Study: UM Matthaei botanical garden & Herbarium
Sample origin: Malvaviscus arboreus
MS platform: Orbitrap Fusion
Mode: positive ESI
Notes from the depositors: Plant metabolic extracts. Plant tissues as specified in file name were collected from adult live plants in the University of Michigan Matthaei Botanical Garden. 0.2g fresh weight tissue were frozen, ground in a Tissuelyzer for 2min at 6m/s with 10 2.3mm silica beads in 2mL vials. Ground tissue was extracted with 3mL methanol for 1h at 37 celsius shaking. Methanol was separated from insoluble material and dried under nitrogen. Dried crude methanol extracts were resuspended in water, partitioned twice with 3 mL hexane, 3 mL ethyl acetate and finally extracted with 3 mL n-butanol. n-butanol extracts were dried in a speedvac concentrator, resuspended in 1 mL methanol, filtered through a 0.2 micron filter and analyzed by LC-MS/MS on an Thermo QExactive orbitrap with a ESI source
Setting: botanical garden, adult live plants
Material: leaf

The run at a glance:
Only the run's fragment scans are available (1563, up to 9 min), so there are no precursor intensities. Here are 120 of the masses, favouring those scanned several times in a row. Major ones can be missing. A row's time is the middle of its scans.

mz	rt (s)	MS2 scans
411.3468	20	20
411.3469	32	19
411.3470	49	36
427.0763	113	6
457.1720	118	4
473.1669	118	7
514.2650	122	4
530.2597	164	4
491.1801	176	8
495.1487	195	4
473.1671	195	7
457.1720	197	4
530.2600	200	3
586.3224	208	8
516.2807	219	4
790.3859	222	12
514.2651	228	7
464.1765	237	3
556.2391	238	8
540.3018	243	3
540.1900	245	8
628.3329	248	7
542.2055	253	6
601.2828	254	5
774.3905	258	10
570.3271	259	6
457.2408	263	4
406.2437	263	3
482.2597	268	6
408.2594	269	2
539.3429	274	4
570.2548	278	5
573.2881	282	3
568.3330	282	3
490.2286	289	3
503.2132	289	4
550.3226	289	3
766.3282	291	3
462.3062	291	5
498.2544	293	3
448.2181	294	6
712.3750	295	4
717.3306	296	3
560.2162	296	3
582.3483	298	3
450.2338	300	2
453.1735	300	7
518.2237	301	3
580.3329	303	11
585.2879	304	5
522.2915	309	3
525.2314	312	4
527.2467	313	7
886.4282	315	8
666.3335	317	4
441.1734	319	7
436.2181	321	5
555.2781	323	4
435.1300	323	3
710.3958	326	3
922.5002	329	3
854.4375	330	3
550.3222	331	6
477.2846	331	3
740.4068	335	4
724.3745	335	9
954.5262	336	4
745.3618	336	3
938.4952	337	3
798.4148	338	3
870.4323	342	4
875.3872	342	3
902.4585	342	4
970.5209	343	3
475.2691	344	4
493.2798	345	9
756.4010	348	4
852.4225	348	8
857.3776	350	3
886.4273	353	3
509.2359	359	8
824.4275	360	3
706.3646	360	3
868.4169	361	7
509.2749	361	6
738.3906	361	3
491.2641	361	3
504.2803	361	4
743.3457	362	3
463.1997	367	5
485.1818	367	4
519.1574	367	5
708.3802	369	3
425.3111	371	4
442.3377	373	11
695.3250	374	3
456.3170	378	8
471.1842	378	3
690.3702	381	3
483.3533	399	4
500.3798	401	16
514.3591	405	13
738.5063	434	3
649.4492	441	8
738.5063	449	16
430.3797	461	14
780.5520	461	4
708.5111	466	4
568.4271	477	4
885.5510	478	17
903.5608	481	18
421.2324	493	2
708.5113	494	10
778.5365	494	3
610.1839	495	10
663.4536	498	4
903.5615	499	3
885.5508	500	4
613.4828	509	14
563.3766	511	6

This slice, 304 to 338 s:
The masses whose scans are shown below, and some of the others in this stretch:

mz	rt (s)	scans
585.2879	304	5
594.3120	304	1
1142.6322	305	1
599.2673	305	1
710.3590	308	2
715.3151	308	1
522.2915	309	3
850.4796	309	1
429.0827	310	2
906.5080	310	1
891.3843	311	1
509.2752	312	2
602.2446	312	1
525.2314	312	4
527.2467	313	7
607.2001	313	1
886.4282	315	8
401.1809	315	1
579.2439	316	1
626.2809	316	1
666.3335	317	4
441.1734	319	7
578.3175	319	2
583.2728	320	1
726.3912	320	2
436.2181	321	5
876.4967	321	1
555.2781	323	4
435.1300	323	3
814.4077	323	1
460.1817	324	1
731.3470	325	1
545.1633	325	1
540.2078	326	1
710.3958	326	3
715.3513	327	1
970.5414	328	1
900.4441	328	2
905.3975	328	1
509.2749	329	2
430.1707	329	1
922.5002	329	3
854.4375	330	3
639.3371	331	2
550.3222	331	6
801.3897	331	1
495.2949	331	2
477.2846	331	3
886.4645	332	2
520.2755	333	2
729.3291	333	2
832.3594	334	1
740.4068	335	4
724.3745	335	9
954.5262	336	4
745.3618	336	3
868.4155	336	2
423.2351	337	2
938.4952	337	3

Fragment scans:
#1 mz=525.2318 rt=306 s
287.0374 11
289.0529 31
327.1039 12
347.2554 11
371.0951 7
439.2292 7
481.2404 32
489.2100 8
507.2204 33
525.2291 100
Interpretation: Likely formula C24H38O11 ([M+Na]+, ion C24H38NaO11+). Confidence 0.86.
Fragment ions:
  287.0374: C9H12NaO9+
  289.0529: C9H14NaO9+
  327.1039: C13H20NaO8+
  347.2554: C20H36NaO3+
  371.0951: C14H20NaO10+
  439.2292: C21H36NaO8+ (loss of C3H2O3)
  481.2404: C23H38NaO9+ (loss of CO2)
  507.2204: C24H36NaO10+ (loss of H2O)
  525.2291: precursor

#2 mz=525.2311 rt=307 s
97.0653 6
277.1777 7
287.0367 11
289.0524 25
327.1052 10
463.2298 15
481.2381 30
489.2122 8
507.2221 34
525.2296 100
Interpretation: Likely formula C24H38O11 ([M+Na]+, ion C24H38NaO11+). Confidence 0.93.
Fragment ions:
  97.0653: C6H9O+
  277.1777: C15H26NaO3+
  287.0367: C9H12NaO9+
  289.0524: C9H14NaO9+
  327.1052: C13H20NaO8+
  463.2298: C23H36NaO8+ (loss of CH2O3)
  507.2221: C24H36NaO10+ (loss of H2O)
  525.2296: precursor

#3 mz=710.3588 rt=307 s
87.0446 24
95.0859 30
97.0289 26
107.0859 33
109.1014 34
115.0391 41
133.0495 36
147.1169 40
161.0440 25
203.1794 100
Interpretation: Likely formula C32H52O16 ([M+NH4]+, ion C32H56NO16+). Confidence 0.99.
Fragment ions:
  87.0446: C4H7O2+
  95.0859: C7H11+
  97.0289: C5H5O2+
  107.0859: C8H11+
  109.1014: C8H13+
  115.0391: C5H7O3+
  133.0495: C5H9O4+
  147.1169: C11H15+
  161.0440: C6H9O5+
  203.1794: C15H23+

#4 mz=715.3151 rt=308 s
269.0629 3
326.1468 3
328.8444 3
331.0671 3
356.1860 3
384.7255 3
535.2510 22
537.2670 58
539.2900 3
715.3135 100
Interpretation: Appears at about the same time as scan 3, and together they fit one molecule, C32H52O16, as [M+NH4]+ there and [M+Na]+ here. The ion is then C32H52NaO16+.
Fragment ions:
  269.0629: C10H14NaO7+
  331.0671: C13H15O10+
  535.2510: C26H40NaO10+
  537.2670: C26H42NaO10+
  715.3135: precursor

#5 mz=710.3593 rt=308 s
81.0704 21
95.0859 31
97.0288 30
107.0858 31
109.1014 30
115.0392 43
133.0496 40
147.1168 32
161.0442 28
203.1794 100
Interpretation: Likely formula C32H52O16 ([M+NH4]+, ion C32H56NO16+). Confidence 0.99.
Fragment ions:
  81.0704: C6H9+
  95.0859: C7H11+
  97.0288: C5H5O2+
  107.0858: C8H11+
  109.1014: C8H13+
  115.0392: C5H7O3+
  133.0496: C5H9O4+
  147.1168: C11H15+
  161.0442: C6H9O5+
  203.1794: C15H23+

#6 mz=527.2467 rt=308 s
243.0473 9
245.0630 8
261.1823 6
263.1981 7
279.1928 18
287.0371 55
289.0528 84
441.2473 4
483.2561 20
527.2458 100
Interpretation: Likely formula C24H40O11 ([M+Na]+, ion C24H40NaO11+). Confidence 0.89.
Fragment ions:
  243.0473: C8H12NaO7+
  245.0630: C8H14NaO7+
  261.1823: C15H26NaO2+
  263.1981: C15H28NaO2+
  279.1928: C15H28NaO3+
  287.0371: C9H12NaO9+
  289.0528: C9H14NaO9+
  441.2473: C21H38NaO8+ (loss of C3H2O3)
  483.2561: C23H40NaO9+ (loss of CO2)
  527.2458: precursor

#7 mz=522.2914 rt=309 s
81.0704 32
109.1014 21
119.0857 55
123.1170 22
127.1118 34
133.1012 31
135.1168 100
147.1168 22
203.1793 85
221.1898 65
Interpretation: Appears at about the same time as scan 6, and the two masses fit one molecule, C24H40O11, as [M+Na]+ there and [M+NH4]+ here. That would make the ion C24H44NO11+.
Fragment ions:
  81.0704: C6H9+
  109.1014: C8H13+
  119.0857: C9H11+
  123.1170: C9H15+
  127.1118: C8H15O+
  133.1012: C10H13+
  135.1168: C10H15+
  147.1168: C11H15+
  203.1793: C15H23+
  221.1898: C15H25O+

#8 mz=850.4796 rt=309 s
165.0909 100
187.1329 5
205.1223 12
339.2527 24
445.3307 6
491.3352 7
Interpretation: Best ion formula, uncertain: C41H72NO17+. Confidence 0.64.
Fragment ions:
  165.0909: C10H13O2+
  187.1329: C10H19O3+
  205.1223: C13H17O2+
  339.2527: C20H35O4+
  445.3307: C28H45O4+
  491.3352: C29H47O6+

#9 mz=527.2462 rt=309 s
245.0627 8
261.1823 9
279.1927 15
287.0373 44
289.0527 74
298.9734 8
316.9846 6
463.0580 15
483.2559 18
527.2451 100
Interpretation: Likely formula C24H40O11 ([M+Na]+, ion C24H40NaO11+). Confidence 0.87.
Fragment ions:
  245.0627: C8H14NaO7+
  261.1823: C15H26NaO2+
  279.1927: C15H28NaO3+
  287.0373: C9H12NaO9+
  289.0527: C9H14NaO9+
  483.2559: C23H40NaO9+ (loss of CO2)
  527.2451: precursor

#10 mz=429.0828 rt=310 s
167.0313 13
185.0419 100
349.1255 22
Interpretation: Mass differences fit SO3 to 349.1255. Tentative formulas, best first: C16H22NaO10S+ 0.34.

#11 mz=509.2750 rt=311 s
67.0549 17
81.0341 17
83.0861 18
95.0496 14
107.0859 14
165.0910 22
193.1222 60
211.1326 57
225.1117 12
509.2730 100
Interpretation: Best ion formula, uncertain: C27H41O9+. Confidence 0.79.
Fragment ions:
  67.0549: C5H7+
  81.0341: C5H5O+
  83.0861: C6H11+
  95.0496: C6H7O+
  107.0859: C8H11+
  165.0910: C10H13O2+
  193.1222: C12H17O2+
  211.1326: C12H19O3+
  225.1117: C12H17O4+
  509.2730: precursor

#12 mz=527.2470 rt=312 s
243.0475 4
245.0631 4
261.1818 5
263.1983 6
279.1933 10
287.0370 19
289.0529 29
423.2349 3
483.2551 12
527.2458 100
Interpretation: Likely formula C24H40O11 ([M+Na]+, ion C24H40NaO11+). Confidence 0.87.
Fragment ions:
  243.0475: C8H12NaO7+
  245.0631: C8H14NaO7+
  261.1818: C15H26NaO2+
  263.1983: C15H28NaO2+
  279.1933: C15H28NaO3+
  287.0370: C9H12NaO9+
  289.0529: C9H14NaO9+
  423.2349: C21H36NaO7+
  483.2551: C23H40NaO9+ (loss of CO2)
  527.2458: precursor

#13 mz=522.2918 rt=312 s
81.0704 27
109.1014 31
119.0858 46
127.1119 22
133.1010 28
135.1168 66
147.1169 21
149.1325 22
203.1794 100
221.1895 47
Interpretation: Appears at about the same time as scan 6, and the two masses fit one molecule, C24H40O11, as [M+Na]+ there and [M+NH4]+ here. So this ion is probably C24H44NO11+.
Fragment ions:
  81.0704: C6H9+
  109.1014: C8H13+
  119.0858: C9H11+
  127.1119: C8H15O+
  133.1010: C10H13+
  135.1168: C10H15+
  147.1169: C11H15+
  149.1325: C11H17+
  203.1794: C15H23+
  221.1895: C15H25O+

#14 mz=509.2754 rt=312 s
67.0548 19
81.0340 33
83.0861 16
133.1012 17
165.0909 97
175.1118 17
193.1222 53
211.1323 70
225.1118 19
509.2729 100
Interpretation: Best ion formula, uncertain: C27H41O9+. A better scan would help confirm this. Confidence 0.78.
Fragment ions:
  67.0548: C5H7+
  81.0340: C5H5O+
  83.0861: C6H11+
  133.1012: C10H13+
  165.0909: C10H13O2+
  175.1118: C12H15O+
  193.1222: C12H17O2+
  211.1323: C12H19O3+
  225.1118: C12H17O4+
  509.2729: precursor

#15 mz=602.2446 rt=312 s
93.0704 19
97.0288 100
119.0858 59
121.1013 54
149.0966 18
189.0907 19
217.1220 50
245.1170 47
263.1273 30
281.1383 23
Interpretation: Best ion formula, uncertain: C27H40NO14+. Confidence 0.77.
Fragment ions:
  93.0704: C7H9+
  97.0288: C5H5O2+
  119.0858: C9H11+
  121.1013: C9H13+
  149.0966: C10H13O+
  189.0907: C12H13O2+
  217.1220: C14H17O2+
  245.1170: C15H17O3+
  263.1273: C15H19O4+
  281.1383: C15H21O5+

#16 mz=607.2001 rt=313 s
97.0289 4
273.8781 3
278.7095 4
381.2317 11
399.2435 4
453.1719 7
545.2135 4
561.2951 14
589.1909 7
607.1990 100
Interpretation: Best ion formula, uncertain: C29H35O14+. A better scan would help confirm this.

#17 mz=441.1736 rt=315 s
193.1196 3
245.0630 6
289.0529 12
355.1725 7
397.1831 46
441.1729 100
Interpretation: Likely formula C19H30O10 ([M+Na]+, ion C19H30NaO10+). Confidence 0.98.
Fragment ions:
  193.1196: C10H18NaO2+
  245.0630: C8H14NaO7+
  289.0529: C9H14NaO9+
  355.1725: C16H28NaO7+ (loss of C3H2O3)
  397.1831: C18H30NaO8+ (loss of CO2)
  441.1729: precursor

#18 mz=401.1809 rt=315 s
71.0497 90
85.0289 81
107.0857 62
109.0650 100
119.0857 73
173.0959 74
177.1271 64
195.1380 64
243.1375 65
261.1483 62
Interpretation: Best ion formula, uncertain: C19H29O9+. This ion alone may not settle the call. Confidence 0.64.
Fragment ions:
  71.0497: C4H7O+
  85.0289: C4H5O2+
  107.0857: C8H11+
  109.0650: C7H9O+
  119.0857: C9H11+
  173.0959: C12H13O+
  177.1271: C12H17O+
  195.1380: C12H19O2+
  243.1375: C16H19O2+
  261.1483: C16H21O3+

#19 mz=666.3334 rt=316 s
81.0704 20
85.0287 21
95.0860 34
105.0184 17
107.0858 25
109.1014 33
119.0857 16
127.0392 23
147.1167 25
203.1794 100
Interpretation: Likely formula C30H48O15 ([M+NH4]+, ion C30H52NO15+). Confidence 0.99.
Fragment ions:
  81.0704: C6H9+
  85.0287: C4H5O2+
  95.0860: C7H11+
  105.0184: C3H5O4+
  107.0858: C8H11+
  109.1014: C8H13+
  119.0857: C9H11+
  127.0392: C6H7O3+
  147.1167: C11H15+
  203.1794: C15H23+

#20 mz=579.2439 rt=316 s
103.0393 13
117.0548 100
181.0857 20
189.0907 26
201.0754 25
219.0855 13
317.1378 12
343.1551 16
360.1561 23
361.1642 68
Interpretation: Best ion formula, uncertain: C29H39O12+. Confidence 0.63.
Fragment ions:
  103.0393: C4H7O3+
  117.0548: C5H9O3+
  181.0857: C10H13O3+
  189.0907: C12H13O2+
  201.0754: C9H13O5+
  219.0855: C9H15O6+
  317.1378: C18H21O5+
  343.1551: C20H23O5+
  360.1561: C20H24O6+•
  361.1642: C20H25O6+

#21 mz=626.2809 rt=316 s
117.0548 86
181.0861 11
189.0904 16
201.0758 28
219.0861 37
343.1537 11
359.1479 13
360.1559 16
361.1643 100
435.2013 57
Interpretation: Likely formula C30H40O13 ([M+NH4]+, ion C30H44NO13+). Confidence 0.96.
Fragment ions:
  117.0548: C5H9O3+
  181.0861: C10H13O3+
  189.0904: C12H13O2+
  201.0758: C9H13O5+
  219.0861: C9H15O6+
  343.1537: C20H23O5+
  359.1479: C20H23O6+
  360.1559: C20H24O6+•
  361.1643: C20H25O6+
  435.2013: C23H31O8+

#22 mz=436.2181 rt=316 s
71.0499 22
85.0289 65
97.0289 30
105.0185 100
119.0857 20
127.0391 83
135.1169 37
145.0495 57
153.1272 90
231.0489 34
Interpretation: Appears at about the same time as scan 17, and together they fit one molecule, C19H30O10, as [M+Na]+ there and [M+NH4]+ here. The ion is then C19H34NO10+.
Fragment ions:
  71.0499: C4H7O+
  85.0289: C4H5O2+
  97.0289: C5H5O2+
  105.0185: C3H5O4+
  119.0857: C9H11+
  127.0391: C6H7O3+
  135.1169: C10H15+
  145.0495: C6H9O4+
  153.1272: C10H17O+

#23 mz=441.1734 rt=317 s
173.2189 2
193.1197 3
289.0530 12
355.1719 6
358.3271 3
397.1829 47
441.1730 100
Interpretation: Likely formula C19H30O10 ([M+Na]+, ion C19H30NaO10+). Confidence 0.99.
Fragment ions:
  193.1197: C10H18NaO2+
  289.0530: C9H14NaO9+
  355.1719: C16H28NaO7+ (loss of C3H2O3)
  397.1829: C18H30NaO8+ (loss of CO2)
  441.1730: precursor

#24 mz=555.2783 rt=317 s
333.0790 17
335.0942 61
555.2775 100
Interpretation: Composition C26H44NaO11+; not identified further. Confidence 0.93.
Fragment ions:
  333.0790: C11H18NaO10+
  335.0942: C11H20NaO10+
  555.2775: precursor

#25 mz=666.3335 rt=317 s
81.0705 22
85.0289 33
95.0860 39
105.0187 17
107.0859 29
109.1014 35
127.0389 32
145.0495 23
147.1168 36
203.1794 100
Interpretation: Likely formula C30H48O15 ([M+NH4]+, ion C30H52NO15+). Confidence 0.99.
Fragment ions:
  81.0705: C6H9+
  85.0289: C4H5O2+
  95.0860: C7H11+
  105.0187: C3H5O4+
  107.0859: C8H11+
  109.1014: C8H13+
  127.0389: C6H7O3+
  145.0495: C6H9O4+
  147.1168: C11H15+
  203.1794: C15H23+

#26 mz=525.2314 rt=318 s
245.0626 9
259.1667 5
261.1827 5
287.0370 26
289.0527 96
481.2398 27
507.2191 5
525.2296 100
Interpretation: Likely formula C24H38O11 ([M+Na]+, ion C24H38NaO11+). Confidence 0.94.
Fragment ions:
  245.0626: C8H14NaO7+
  259.1667: C15H24NaO2+
  261.1827: C15H26NaO2+
  287.0370: C9H12NaO9+
  289.0527: C9H14NaO9+
  481.2398: C23H38NaO9+ (loss of CO2)
  507.2191: C24H36NaO10+ (loss of H2O)
  525.2296: precursor

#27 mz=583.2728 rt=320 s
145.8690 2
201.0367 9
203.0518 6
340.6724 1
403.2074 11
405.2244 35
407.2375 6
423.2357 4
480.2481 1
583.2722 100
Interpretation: Likely formula C27H44O12 ([M+Na]+, ion C27H44NaO12+). This ion alone may not settle the call. Confidence 0.88.
Fragment ions:
  201.0367: C6H10NaO6+
  203.0518: C6H12NaO6+
  405.2244: C21H34NaO6+
  423.2357: C21H36NaO7+
  583.2722: precursor

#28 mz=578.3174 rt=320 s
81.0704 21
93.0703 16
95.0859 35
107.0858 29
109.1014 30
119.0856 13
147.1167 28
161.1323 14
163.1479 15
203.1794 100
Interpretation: Appears at about the same time as scan 27, and together they fit one molecule, C27H44O12, as [M+Na]+ there and [M+NH4]+ here. The ion is then C27H48NO12+.
Fragment ions:
  81.0704: C6H9+
  93.0703: C7H9+
  95.0859: C7H11+
  107.0858: C8H11+
  109.1014: C8H13+
  119.0856: C9H11+
  147.1167: C11H15+
  161.1323: C12H17+
  163.1479: C12H19+
  203.1794: C15H23+

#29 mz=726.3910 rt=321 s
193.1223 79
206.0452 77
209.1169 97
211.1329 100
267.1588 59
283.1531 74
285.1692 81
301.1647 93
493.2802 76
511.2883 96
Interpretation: Best ion formula, uncertain: C33H60NO16+. Confidence 0.80.
Fragment ions:
  193.1223: C12H17O2+
  206.0452: C10H8NO4+
  209.1169: C12H17O3+
  211.1329: C12H19O3+
  267.1588: C15H23O4+
  283.1531: C15H23O5+
  285.1692: C15H25O5+
  301.1647: C15H25O6+

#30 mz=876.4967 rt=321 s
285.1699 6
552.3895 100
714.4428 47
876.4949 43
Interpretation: Mass differences fit C6H10O5 to 714.4428, C12H20O10 to 552.3895.

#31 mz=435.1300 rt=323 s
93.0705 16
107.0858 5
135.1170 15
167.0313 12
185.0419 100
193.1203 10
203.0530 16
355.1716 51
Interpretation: Likely formula C16H28O10S ([M+Na]+, ion C16H28NaO10S+). Confidence 0.97.
Fragment ions:
  93.0705: C7H9+
  107.0858: C8H11+
  135.1170: C10H15+
  167.0313: C6H8NaO4+
  193.1203: C10H18NaO2+
  355.1716: C16H28NaO7+ (loss of SO3)

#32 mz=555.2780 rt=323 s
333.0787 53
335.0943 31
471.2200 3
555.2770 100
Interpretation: Likely formula C26H44O11 ([M+Na]+, ion C26H44NaO11+). Confidence 0.99.
Fragment ions:
  333.0787: C11H18NaO10+
  335.0943: C11H20NaO10+
  471.2200: C21H36NaO10+ (loss of C5H8O)
  555.2770: precursor

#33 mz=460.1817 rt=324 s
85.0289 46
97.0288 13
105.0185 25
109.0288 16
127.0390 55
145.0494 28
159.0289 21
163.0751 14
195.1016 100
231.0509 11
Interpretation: Likely formula C20H26O11 ([M+NH4]+, ion C20H30NO11+). Confidence 0.97.
Chance of each structure for C20H26O11 [M+NH4]+:
  C=CCc1cc(OC)c(OC2OC(COC(=O)CC(=O)O)C(O)C(O)C2O)c(OC)c1 (in silico) 0.11
  not listed 0.89
Fragment ions:
  85.0289: C4H5O2+
  97.0288: C5H5O2+
  105.0185: C3H5O4+
  109.0288: C6H5O2+
  127.0390: C6H7O3+
  145.0494: C6H9O4+
  159.0289: C6H7O5+
  163.0751: C10H11O2+
  195.1016: C11H15O3+
  231.0509: C9H11O7+

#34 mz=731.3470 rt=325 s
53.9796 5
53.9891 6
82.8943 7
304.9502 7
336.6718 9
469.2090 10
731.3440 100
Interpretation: Best ion formula, uncertain: C33H56NaO16+. This ion alone may not settle the call.

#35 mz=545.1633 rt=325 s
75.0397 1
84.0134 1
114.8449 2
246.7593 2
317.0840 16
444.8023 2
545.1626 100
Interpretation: Best ion formula, uncertain: C25H30NaO12+. Confidence 0.73.
Chance of each structure for C25H30O12 [M+Na]+:
  Lysidiside l, Oc1ccc(C=Cc2cc(O)cc(OC3OC(COC4OCC(O)C(O)C4O)C(O)C(O)C3O)c2)cc1 0.12
  not listed 0.88
Fragment ions:
  317.0840: C11H18NaO9+
  545.1626: precursor

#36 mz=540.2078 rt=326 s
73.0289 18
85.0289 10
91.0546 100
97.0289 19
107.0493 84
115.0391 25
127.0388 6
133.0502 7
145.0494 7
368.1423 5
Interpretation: Likely formula C25H30O12 ([M+NH4]+, ion C25H34NO12+). Confidence 0.99.
Fragment ions:
  73.0289: C3H5O2+
  85.0289: C4H5O2+
  91.0546: C7H7+
  97.0289: C5H5O2+
  107.0493: C7H7O+
  115.0391: C5H7O3+
  127.0388: C6H7O3+
  133.0502: C5H9O4+
  145.0494: C6H9O4+

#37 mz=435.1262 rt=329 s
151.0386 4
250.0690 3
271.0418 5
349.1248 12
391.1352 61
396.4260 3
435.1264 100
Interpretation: Likely formula C19H24O10 ([M+Na]+, ion C19H24NaO10+). Confidence 0.96.
Chance of each structure for C19H24O10 [M+Na]+:
  C=CCc1ccc(OC2OC(COC(=O)CC(=O)O)C(O)C(O)C2O)c(OC)c1 0.45
  not listed 0.55
Fragment ions:
  151.0386: C8H7O3+
  271.0418: C9H12NaO8+
  349.1248: C16H22NaO7+ (loss of C3H2O3)
  391.1352: C18H24NaO8+ (loss of CO2)
  435.1264: precursor

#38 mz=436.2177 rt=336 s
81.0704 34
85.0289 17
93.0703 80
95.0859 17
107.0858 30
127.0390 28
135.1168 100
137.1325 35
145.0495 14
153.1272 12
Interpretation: This mass peaks at the same time as that of scan 17, and the two masses fit one molecule, C19H30O10, as [M+Na]+ there and [M+NH4]+ here. So this ion is probably C19H34NO10+.
Fragment ions:
  81.0704: C6H9+
  85.0289: C4H5O2+
  93.0703: C7H9+
  95.0859: C7H11+
  107.0858: C8H11+
  127.0390: C6H7O3+
  135.1168: C10H15+
  137.1325: C10H17+
  145.0495: C6H9O4+
  153.1272: C10H17O+

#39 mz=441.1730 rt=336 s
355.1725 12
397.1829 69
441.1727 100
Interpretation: Likely formula C19H30O10 ([M+Na]+, ion C19H30NaO10+). Confidence 0.99.
Fragment ions:
  355.1725: C16H28NaO7+ (loss of C3H2O3)
  397.1829: C18H30NaO8+ (loss of CO2)
  441.1727: precursor

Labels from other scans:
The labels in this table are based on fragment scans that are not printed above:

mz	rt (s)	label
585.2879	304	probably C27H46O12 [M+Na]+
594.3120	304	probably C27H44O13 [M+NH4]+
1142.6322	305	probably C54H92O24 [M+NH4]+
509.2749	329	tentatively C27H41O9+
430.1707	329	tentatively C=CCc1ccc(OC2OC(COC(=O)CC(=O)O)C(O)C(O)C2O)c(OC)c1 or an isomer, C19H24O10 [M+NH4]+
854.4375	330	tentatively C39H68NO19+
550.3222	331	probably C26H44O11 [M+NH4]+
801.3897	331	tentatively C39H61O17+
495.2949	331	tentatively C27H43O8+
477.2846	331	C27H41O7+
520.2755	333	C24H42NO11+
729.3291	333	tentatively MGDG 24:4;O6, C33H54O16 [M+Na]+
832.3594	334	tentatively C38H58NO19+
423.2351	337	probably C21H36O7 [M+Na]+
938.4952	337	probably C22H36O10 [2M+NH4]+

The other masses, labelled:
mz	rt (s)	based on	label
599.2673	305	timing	probably [M+Na]+ of the molecule that gives 594.3120 (C27H44O13)
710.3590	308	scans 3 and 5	probably C32H52O16 [M+NH4]+
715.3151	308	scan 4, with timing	probably [M+Na]+ of the molecule that gives 710.3590 (C32H52O16)
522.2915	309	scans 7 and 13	probably C24H40O11 [M+NH4]+
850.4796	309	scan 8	tentatively C41H72NO17+
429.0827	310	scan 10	unlabelled
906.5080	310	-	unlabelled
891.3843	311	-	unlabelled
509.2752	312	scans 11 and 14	tentatively C27H41O9+
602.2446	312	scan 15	tentatively C27H40NO14+
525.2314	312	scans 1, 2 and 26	probably C24H38O11 [M+Na]+
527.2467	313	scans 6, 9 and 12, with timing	probably [M+Na]+ of the molecule that gives 522.2915 (C24H40O11)
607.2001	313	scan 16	tentatively C29H35O14+
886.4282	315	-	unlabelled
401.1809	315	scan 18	tentatively C19H29O9+
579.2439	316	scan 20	tentatively C29H39O12+
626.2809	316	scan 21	probably C30H40O13 [M+NH4]+
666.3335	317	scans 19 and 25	probably C30H48O15 [M+NH4]+
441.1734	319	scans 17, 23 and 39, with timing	probably [M+Na]+ of the molecule that gives 436.2181 (C19H30O10)
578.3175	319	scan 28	probably C27H44O12 [M+NH4]+
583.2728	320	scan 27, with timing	probably [M+Na]+ of the molecule that gives 578.3175 (C27H44O12)
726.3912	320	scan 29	tentatively C33H60NO16+
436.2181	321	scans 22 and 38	probably C19H30O10 [M+NH4]+
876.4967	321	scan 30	unlabelled
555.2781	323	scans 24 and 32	probably C26H44O11 [M+Na]+
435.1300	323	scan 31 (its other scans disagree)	probably C16H28O10S [M+Na]+
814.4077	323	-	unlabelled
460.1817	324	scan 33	probably C20H26O11 [M+NH4]+
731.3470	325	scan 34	tentatively C33H56NaO16+
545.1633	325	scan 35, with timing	probably [M+Na]+ of the molecule that gives 540.2078 (C25H30O12)
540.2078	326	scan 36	probably C25H30O12 [M+NH4]+
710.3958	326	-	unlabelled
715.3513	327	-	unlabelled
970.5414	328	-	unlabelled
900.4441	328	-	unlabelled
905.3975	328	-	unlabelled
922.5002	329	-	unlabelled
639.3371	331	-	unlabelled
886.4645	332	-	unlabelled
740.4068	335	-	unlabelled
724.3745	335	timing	probably [M+NH4]+ of the molecule that gives 729.3291 (tentatively MGDG 24:4;O6)
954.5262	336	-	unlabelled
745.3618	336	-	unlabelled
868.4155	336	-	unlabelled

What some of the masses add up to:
- At 304 s, 2 masses probably come from one molecule, C27H44O13: 594.3120 [M+NH4]+ and 599.2673 [M+Na]+.
- At 308 s, 2 masses probably come from one molecule, C32H52O16: 710.3590 [M+NH4]+ and 715.3151 [M+Na]+.
- At 309 s, 2 masses probably come from one molecule, C24H40O11: 522.2915 [M+NH4]+ and 527.2467 [M+Na]+.
- At 319 s, 2 masses probably come from one molecule, C27H44O12: 578.3175 [M+NH4]+ and 583.2728 [M+Na]+.
- At 321 s, 2 masses probably come from one molecule, C19H30O10: 436.2181 [M+NH4]+ and 441.1734 [M+Na]+.
- At 326 s, 2 masses probably come from one molecule, C25H30O12: 540.2078 [M+NH4]+ and 545.1633 [M+Na]+.
- At 333 s, 2 masses probably come from one molecule, tentatively MGDG 24:4;O6 (C33H54O16): 729.3291 [M+Na]+ and 724.3745 [M+NH4]+.